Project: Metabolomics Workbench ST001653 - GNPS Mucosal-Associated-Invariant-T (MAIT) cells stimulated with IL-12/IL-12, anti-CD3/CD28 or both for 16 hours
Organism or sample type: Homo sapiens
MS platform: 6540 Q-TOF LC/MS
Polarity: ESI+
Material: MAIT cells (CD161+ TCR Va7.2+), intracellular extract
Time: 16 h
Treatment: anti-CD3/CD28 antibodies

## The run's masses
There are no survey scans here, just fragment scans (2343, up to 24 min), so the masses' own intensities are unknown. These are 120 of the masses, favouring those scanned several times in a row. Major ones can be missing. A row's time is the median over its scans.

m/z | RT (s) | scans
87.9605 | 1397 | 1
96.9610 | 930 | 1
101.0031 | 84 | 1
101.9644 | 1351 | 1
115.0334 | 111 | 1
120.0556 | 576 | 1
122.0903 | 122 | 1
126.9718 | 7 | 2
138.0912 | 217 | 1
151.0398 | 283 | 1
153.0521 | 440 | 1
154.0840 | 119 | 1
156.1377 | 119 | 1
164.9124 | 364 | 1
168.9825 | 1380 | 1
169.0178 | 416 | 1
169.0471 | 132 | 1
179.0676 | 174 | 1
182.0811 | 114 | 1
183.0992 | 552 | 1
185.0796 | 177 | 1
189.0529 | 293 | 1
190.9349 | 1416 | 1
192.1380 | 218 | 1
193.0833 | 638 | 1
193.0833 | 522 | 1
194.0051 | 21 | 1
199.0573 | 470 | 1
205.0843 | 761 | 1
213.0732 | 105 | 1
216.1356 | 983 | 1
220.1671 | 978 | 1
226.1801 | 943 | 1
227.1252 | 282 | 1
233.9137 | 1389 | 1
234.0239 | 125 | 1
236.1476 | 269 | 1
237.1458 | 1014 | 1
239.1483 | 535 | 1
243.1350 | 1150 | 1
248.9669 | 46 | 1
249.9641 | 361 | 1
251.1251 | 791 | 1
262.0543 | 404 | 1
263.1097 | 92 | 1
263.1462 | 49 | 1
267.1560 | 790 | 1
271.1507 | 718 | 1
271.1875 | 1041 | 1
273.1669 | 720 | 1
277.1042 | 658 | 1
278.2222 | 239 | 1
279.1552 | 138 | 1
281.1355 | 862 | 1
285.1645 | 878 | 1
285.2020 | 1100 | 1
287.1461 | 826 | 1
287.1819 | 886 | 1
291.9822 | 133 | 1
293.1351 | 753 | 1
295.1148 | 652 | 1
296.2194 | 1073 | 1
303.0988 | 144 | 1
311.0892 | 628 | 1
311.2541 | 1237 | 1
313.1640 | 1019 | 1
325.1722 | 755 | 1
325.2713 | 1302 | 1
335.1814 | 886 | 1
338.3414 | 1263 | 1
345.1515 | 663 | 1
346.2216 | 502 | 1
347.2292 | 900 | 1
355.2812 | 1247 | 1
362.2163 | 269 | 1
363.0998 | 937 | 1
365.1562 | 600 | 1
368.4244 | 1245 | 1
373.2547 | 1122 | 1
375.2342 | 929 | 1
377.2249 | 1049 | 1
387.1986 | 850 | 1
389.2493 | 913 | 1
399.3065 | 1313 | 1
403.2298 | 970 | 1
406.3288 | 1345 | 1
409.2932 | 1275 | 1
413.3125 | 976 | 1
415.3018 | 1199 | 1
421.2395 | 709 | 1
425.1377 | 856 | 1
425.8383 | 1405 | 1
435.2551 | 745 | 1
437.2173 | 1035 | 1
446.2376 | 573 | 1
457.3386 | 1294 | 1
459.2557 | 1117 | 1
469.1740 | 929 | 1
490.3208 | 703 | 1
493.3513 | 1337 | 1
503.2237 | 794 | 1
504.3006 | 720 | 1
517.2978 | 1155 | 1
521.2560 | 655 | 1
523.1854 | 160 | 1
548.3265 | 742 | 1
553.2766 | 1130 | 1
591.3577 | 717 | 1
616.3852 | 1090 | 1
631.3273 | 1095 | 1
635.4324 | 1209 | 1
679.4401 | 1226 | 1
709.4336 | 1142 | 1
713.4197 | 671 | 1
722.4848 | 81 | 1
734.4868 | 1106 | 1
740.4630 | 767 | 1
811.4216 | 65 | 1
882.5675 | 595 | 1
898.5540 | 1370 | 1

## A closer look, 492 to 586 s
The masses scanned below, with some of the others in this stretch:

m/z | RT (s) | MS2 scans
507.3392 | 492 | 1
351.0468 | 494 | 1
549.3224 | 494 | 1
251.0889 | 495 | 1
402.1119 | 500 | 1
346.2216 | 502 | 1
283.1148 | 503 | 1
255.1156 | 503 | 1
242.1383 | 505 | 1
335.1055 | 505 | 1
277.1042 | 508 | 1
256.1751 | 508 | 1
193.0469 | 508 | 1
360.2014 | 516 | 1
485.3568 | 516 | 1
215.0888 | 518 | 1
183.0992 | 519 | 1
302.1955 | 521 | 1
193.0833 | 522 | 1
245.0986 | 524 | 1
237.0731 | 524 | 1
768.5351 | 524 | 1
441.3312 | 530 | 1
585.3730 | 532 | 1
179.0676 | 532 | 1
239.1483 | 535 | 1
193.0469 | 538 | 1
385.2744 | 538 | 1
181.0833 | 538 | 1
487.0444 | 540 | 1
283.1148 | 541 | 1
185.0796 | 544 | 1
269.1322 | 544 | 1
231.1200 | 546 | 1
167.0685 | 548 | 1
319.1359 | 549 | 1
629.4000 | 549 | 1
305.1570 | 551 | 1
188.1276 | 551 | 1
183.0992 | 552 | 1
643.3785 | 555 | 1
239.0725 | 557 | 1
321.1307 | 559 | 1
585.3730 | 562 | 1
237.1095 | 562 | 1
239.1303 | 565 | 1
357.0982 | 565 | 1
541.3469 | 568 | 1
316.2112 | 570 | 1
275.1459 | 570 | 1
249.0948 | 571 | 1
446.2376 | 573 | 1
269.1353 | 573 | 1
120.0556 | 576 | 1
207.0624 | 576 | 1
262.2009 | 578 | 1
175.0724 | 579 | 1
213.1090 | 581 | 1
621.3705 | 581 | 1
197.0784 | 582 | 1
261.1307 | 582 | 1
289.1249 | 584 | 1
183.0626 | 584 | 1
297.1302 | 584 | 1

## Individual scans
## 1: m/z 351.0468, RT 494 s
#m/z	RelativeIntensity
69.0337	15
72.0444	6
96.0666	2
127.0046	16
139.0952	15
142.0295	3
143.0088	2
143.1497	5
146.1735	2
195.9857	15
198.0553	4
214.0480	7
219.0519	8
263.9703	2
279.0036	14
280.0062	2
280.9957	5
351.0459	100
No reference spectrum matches. No confident formula. By mass alone: 72.0444 C3H6NO+, 69.0337 C4H5O+.

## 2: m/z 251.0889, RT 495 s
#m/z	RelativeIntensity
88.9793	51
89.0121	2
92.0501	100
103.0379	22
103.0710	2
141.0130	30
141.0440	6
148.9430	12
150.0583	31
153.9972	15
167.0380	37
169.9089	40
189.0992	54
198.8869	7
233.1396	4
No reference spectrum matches. No confident formula. By mass alone: 141.0440 C9H5N2+, 103.0379 C4H7O3+.

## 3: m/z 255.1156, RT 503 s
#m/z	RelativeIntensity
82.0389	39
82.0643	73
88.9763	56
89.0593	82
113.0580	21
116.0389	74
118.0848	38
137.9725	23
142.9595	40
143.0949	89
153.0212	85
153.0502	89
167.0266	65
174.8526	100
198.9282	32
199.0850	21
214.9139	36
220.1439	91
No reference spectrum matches. No confident formula. By mass alone: 89.0593 C4H9O2+, 82.0643 C5H8N+, 82.0389 C3H4N3+. Often a marker: 89.0593 (polyethylene glycol unit); isomers are possible.

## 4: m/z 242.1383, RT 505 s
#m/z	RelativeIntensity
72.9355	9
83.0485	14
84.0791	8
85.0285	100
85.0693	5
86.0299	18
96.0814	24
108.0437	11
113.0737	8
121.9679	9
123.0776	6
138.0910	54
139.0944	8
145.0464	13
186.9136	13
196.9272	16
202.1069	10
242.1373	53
The ion is C12H20NO4+.
Peaks: 83.0485 C5H7O+; 85.0285 C4H5O2+; 96.0814 C6H10N+; 108.0437 C6H6NO+; 138.0910 C8H12NO+; 202.1069 C9H16NO4+; 242.1373 precursor

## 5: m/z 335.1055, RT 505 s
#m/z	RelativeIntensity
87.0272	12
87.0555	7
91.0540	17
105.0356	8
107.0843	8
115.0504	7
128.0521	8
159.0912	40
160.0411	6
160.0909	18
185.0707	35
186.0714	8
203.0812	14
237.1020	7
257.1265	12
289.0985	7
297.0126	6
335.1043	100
Likely formula C16H18N2O4S ([M+H]+, ion C16H19N2O4S+).
Candidates for C16H18N2O4S [M+H]+, with the chance of each: Penicillin G, CC1(C)SC2C(NC(=O)Cc3ccccc3)C(=O)N2C1C(=O)O 0.34; benzylpenillic acid, CC1(C)SC2C(C(=O)O)N=C(Cc3ccccc3)N2C1C(=O)O 0.18; benzylpenicillenic acid, CC(C)(S)C(NC=C1N=C(Cc2ccccc2)OC1=O)C(=O)O 0.16; CC(C)(S)C(N=Cc1nc(Cc2ccccc2)oc1O)C(=O)O 0.09; none of these 0.23
Peaks: 87.0555 C3H7N2O+; 91.0540 C7H7+; 105.0356 C4H9OS+; 107.0843 C8H11+; 115.0504 C4H7N2O2+; 128.0521 C6H10NS+; 159.0912 C10H11N2+; 185.0707 C11H9N2O+; 203.0812 C11H11N2O2+; 237.1020 C15H13N2O+; 257.1265 C15H17N2O2+; 289.0985 C15H17N2O2S+; 335.1043 precursor

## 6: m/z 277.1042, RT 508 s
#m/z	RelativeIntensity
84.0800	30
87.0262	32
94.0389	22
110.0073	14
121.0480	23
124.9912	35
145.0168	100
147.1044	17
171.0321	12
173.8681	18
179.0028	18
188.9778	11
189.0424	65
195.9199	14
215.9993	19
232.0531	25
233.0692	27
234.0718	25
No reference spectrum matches. No confident formula. By mass alone: 94.0389 C4H4N3+, 84.0800 C5H10N+. Often a marker: 84.0800 (lysine or pipecolate immonium); isomers are possible.

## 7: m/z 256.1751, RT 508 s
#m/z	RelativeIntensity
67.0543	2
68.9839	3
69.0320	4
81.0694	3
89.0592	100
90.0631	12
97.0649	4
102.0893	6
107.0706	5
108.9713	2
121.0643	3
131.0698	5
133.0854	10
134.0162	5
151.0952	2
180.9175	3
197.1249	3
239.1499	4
Likely pentaethylene glycol, OCCOCCOCCOCCOCCO or a close isomer (C10H22O6, [M+NH4]+).
Candidates for C10H22O6 [M+NH4]+, with the chance of each: pentaethylene glycol, OCCOCCOCCOCCOCCO 0.25; none of these 0.75
Peaks: 89.0592 C4H9O2+; 107.0706 C4H11O3+; 131.0698 C6H11O3+; 133.0854 C6H13O3+

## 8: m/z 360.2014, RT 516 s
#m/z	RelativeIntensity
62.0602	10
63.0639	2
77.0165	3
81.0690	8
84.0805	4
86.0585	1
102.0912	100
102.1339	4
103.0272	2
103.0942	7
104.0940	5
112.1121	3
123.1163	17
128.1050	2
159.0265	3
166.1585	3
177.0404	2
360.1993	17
Likely formula C17H29NO7 ([M+H]+, ion C17H30NO7+).
Candidates for C17H29NO7 [M+H]+, with the chance of each: CC1(C)CC(OC(=O)CC(CC(=O)O)C(=O)O)CC(C)(C)N1CCO (in silico) 0.13; none of these 0.87
Peaks: 62.0602 C2H8NO+; 81.0690 C6H9+; 102.0912 C5H12NO+; 123.1163 C9H15+; 360.1993 precursor

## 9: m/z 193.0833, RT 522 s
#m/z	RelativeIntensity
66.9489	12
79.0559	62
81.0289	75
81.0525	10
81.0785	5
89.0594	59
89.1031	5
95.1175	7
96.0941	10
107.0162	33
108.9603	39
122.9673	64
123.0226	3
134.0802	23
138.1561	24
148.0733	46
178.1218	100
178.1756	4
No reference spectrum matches. No confident formula. By mass alone: 89.0594 C4H9O2+. Often a marker: 89.0594 (polyethylene glycol unit); isomers are possible.

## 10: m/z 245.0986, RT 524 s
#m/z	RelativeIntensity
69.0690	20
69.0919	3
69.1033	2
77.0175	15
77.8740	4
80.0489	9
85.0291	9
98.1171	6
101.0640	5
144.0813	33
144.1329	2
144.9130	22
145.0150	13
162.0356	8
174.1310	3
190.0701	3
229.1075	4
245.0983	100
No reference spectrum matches. No confident formula. By mass alone: 80.0489 C5H6N+, 69.0690 C5H9+.

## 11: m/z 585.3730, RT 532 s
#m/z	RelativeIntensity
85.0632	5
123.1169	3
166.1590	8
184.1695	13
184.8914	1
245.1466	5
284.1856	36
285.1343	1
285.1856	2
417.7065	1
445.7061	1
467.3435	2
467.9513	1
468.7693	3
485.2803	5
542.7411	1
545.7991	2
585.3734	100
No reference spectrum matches. No confident formula. By mass alone: 166.1590 C11H20N+, 123.1169 C9H15+.

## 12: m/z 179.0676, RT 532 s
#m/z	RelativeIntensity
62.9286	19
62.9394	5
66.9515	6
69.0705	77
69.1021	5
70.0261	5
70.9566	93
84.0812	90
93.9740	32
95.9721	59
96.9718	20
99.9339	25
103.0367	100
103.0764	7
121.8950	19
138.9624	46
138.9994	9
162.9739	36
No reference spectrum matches. No confident formula. By mass alone: 69.0705 C5H9+.

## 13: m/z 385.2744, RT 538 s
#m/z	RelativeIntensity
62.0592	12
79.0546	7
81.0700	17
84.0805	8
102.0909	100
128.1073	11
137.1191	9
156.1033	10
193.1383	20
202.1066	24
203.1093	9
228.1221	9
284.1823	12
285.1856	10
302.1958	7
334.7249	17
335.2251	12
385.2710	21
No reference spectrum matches. No confident formula. By mass alone: 128.1073 C7H14NO+, 84.0805 C5H10N+, 81.0700 C6H9+, 79.0546 C6H7+, 62.0592 C2H8NO+.

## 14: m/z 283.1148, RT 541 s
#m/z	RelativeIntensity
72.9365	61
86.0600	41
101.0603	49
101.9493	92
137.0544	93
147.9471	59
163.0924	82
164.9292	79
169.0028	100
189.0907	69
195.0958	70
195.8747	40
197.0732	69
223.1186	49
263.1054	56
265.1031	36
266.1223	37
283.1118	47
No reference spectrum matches. No confident formula. Mass differences fit H2O to 265.1031. By mass alone: 101.0603 C5H9O2+, 86.0600 C4H8NO+.

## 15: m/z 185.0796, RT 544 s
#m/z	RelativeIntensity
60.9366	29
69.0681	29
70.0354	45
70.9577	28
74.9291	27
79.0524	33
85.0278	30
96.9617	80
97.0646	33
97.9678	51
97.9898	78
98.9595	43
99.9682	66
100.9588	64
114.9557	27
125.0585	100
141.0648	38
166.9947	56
Ion formula probably C9H13O4+. A better scan would help confirm this. Some main peaks are unassigned, so the spectrum may be mixed.

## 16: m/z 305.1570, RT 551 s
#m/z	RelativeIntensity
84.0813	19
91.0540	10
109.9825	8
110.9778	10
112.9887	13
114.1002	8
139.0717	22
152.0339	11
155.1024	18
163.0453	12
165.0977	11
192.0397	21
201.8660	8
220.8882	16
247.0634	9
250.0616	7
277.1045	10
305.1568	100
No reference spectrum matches. No confident formula. By mass alone: 91.0540 C7H7+, 84.0813 C5H10N+. Often a marker: 91.0540 (benzyl or tropylium), 84.0813 (lysine or pipecolate immonium); isomers are possible.

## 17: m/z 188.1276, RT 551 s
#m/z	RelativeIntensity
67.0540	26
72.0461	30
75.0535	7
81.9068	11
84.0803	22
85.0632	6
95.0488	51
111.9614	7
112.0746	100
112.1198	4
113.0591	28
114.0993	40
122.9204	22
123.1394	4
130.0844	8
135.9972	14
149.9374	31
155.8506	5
The ion is C9H18NO3+.
Peaks: 67.0540 C5H7+; 84.0803 C5H10N+; 95.0488 C6H7O+; 112.0746 C6H10NO+; 113.0591 C6H9O2+

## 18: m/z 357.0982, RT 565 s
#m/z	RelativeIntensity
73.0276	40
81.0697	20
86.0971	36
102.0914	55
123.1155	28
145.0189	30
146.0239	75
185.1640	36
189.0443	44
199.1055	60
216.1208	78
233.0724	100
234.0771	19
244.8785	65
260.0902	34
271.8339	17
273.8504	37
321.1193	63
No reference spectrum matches. No confident formula. By mass alone: 102.0914 C5H12NO+, 86.0971 C5H12N+, 81.0697 C6H9+, 73.0276 C3H5O2+. Often a marker: 86.0971 (leucine or isoleucine immonium); isomers are possible.

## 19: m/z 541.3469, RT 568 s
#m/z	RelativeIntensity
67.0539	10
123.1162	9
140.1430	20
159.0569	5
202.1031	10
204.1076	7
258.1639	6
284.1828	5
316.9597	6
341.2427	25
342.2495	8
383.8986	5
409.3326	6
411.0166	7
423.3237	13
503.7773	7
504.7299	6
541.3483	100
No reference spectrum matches. No confident formula. By mass alone: 140.1430 C9H18N+, 123.1162 C9H15+, 67.0539 C5H7+.

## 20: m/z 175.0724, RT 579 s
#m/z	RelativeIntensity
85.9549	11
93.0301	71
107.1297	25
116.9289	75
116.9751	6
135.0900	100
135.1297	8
Ion formula probably C9H12NaO2+. This ion alone may not settle the call. Some main peaks are unassigned, so the spectrum may be mixed.

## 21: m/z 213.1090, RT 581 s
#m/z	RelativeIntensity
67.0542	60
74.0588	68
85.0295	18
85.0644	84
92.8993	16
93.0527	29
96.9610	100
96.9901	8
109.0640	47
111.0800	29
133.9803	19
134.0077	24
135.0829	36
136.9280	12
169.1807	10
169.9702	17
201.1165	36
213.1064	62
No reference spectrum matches. No confident formula.

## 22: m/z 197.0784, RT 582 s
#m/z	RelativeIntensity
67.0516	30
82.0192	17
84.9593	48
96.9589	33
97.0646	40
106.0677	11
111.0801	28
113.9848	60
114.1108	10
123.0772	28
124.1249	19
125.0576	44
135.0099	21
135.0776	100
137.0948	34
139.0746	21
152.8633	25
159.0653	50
Ion formula probably C8H14NaO4+.
Peaks: 97.0646 C6H9O+; 111.0801 C7H11O+; 123.0772 C6H12NaO+; 125.0576 C5H10NaO2+; 135.0776 C7H12NaO+; 139.0746 C8H11O2+; 159.0653 C7H11O4+

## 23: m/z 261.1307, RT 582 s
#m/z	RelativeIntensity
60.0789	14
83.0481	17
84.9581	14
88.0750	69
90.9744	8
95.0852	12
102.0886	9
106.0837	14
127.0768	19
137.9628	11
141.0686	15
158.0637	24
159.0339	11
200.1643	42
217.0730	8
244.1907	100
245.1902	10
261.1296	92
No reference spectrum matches. No confident formula. By mass alone: 95.0852 C7H11+, 88.0750 C4H10NO+.

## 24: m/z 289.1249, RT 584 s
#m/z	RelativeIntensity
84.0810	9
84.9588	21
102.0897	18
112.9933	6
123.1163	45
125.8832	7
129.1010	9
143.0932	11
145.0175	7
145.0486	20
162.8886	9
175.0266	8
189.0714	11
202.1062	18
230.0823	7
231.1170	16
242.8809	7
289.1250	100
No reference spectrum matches. No confident formula. By mass alone: 123.1163 C9H15+, 84.0810 C5H10N+. Often a marker: 84.0810 (lysine or pipecolate immonium); isomers are possible.

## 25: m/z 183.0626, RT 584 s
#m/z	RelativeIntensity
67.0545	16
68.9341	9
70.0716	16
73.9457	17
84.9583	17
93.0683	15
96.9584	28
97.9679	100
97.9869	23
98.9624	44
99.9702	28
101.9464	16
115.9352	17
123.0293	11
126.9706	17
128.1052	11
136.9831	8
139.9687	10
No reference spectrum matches. No confident formula. By mass alone: 67.0545 C5H7+.

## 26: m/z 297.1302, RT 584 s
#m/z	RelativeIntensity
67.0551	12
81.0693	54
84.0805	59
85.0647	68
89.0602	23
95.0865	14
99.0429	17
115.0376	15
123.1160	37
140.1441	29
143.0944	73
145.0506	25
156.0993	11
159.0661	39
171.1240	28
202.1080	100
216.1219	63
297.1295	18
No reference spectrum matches. No confident formula. By mass alone: 123.1160 C9H15+, 89.0602 C4H9O2+, 85.0647 C5H9O+, 84.0805 C5H10N+, 81.0693 C6H9+. Often a marker: 89.0602 (polyethylene glycol unit), 84.0805 (lysine or pipecolate immonium); isomers are possible.

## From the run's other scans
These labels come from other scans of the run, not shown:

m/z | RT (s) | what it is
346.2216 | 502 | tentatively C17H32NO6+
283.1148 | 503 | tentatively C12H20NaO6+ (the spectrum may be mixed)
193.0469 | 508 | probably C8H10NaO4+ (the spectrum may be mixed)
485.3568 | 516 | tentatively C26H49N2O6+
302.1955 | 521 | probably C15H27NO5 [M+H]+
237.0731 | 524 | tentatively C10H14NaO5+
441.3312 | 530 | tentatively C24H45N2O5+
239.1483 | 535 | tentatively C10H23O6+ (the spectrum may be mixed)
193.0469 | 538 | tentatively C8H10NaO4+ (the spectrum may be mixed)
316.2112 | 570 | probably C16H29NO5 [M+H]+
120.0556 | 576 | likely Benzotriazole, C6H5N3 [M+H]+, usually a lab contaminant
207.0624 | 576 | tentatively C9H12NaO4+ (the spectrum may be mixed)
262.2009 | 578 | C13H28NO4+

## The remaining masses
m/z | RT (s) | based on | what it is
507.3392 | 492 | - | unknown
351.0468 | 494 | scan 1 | unknown
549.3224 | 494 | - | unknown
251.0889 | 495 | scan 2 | unknown
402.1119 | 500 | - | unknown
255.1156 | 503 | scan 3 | unknown
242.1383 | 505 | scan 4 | C12H20NO4+
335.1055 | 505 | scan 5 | probably C16H18N2O4S [M+H]+
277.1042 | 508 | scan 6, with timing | probably [M+K]+ of the molecule that gives 256.1751 (likely pentaethylene glycol or an isomer), usually a lab contaminant
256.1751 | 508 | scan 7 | likely pentaethylene glycol or an isomer, C10H22O6 [M+NH4]+, usually a lab contaminant
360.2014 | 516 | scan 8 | probably C17H29NO7 [M+H]+
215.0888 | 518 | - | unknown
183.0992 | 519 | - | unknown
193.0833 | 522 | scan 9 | unknown
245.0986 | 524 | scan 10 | unknown
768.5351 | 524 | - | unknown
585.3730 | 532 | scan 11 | unknown
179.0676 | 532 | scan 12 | unknown
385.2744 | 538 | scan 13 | unknown
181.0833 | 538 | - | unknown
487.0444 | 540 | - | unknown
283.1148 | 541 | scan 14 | unknown
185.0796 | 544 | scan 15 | tentatively C9H13O4+ (the spectrum may be mixed)
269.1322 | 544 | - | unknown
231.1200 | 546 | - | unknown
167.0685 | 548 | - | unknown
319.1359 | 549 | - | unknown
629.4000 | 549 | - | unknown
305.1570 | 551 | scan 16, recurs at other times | unknown (perhaps background, or a peak's tail)
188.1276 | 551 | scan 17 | C9H18NO3+
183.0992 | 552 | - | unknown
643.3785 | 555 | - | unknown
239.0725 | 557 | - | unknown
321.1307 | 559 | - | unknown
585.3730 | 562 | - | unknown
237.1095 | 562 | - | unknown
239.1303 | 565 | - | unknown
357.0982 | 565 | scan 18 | unknown
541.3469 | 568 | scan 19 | unknown
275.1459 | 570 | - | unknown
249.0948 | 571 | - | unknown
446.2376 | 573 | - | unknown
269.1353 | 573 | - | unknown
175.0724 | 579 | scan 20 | tentatively C9H12NaO2+ (the spectrum may be mixed)
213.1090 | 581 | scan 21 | unknown
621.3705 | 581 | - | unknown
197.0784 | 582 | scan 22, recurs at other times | tentatively C8H14NaO4+ (perhaps background, or a peak's tail)
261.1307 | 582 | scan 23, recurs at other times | unknown (perhaps background, or a peak's tail)
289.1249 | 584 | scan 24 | unknown
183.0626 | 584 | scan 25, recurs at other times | unknown (perhaps background, or a peak's tail)
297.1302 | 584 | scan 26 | unknown

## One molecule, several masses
- At 508 s, 2 masses probably come from one molecule, likely pentaethylene glycol or an isomer (C10H22O6), usually a lab contaminant: 256.1751 [M+NH4]+ and 277.1042 [M+K]+.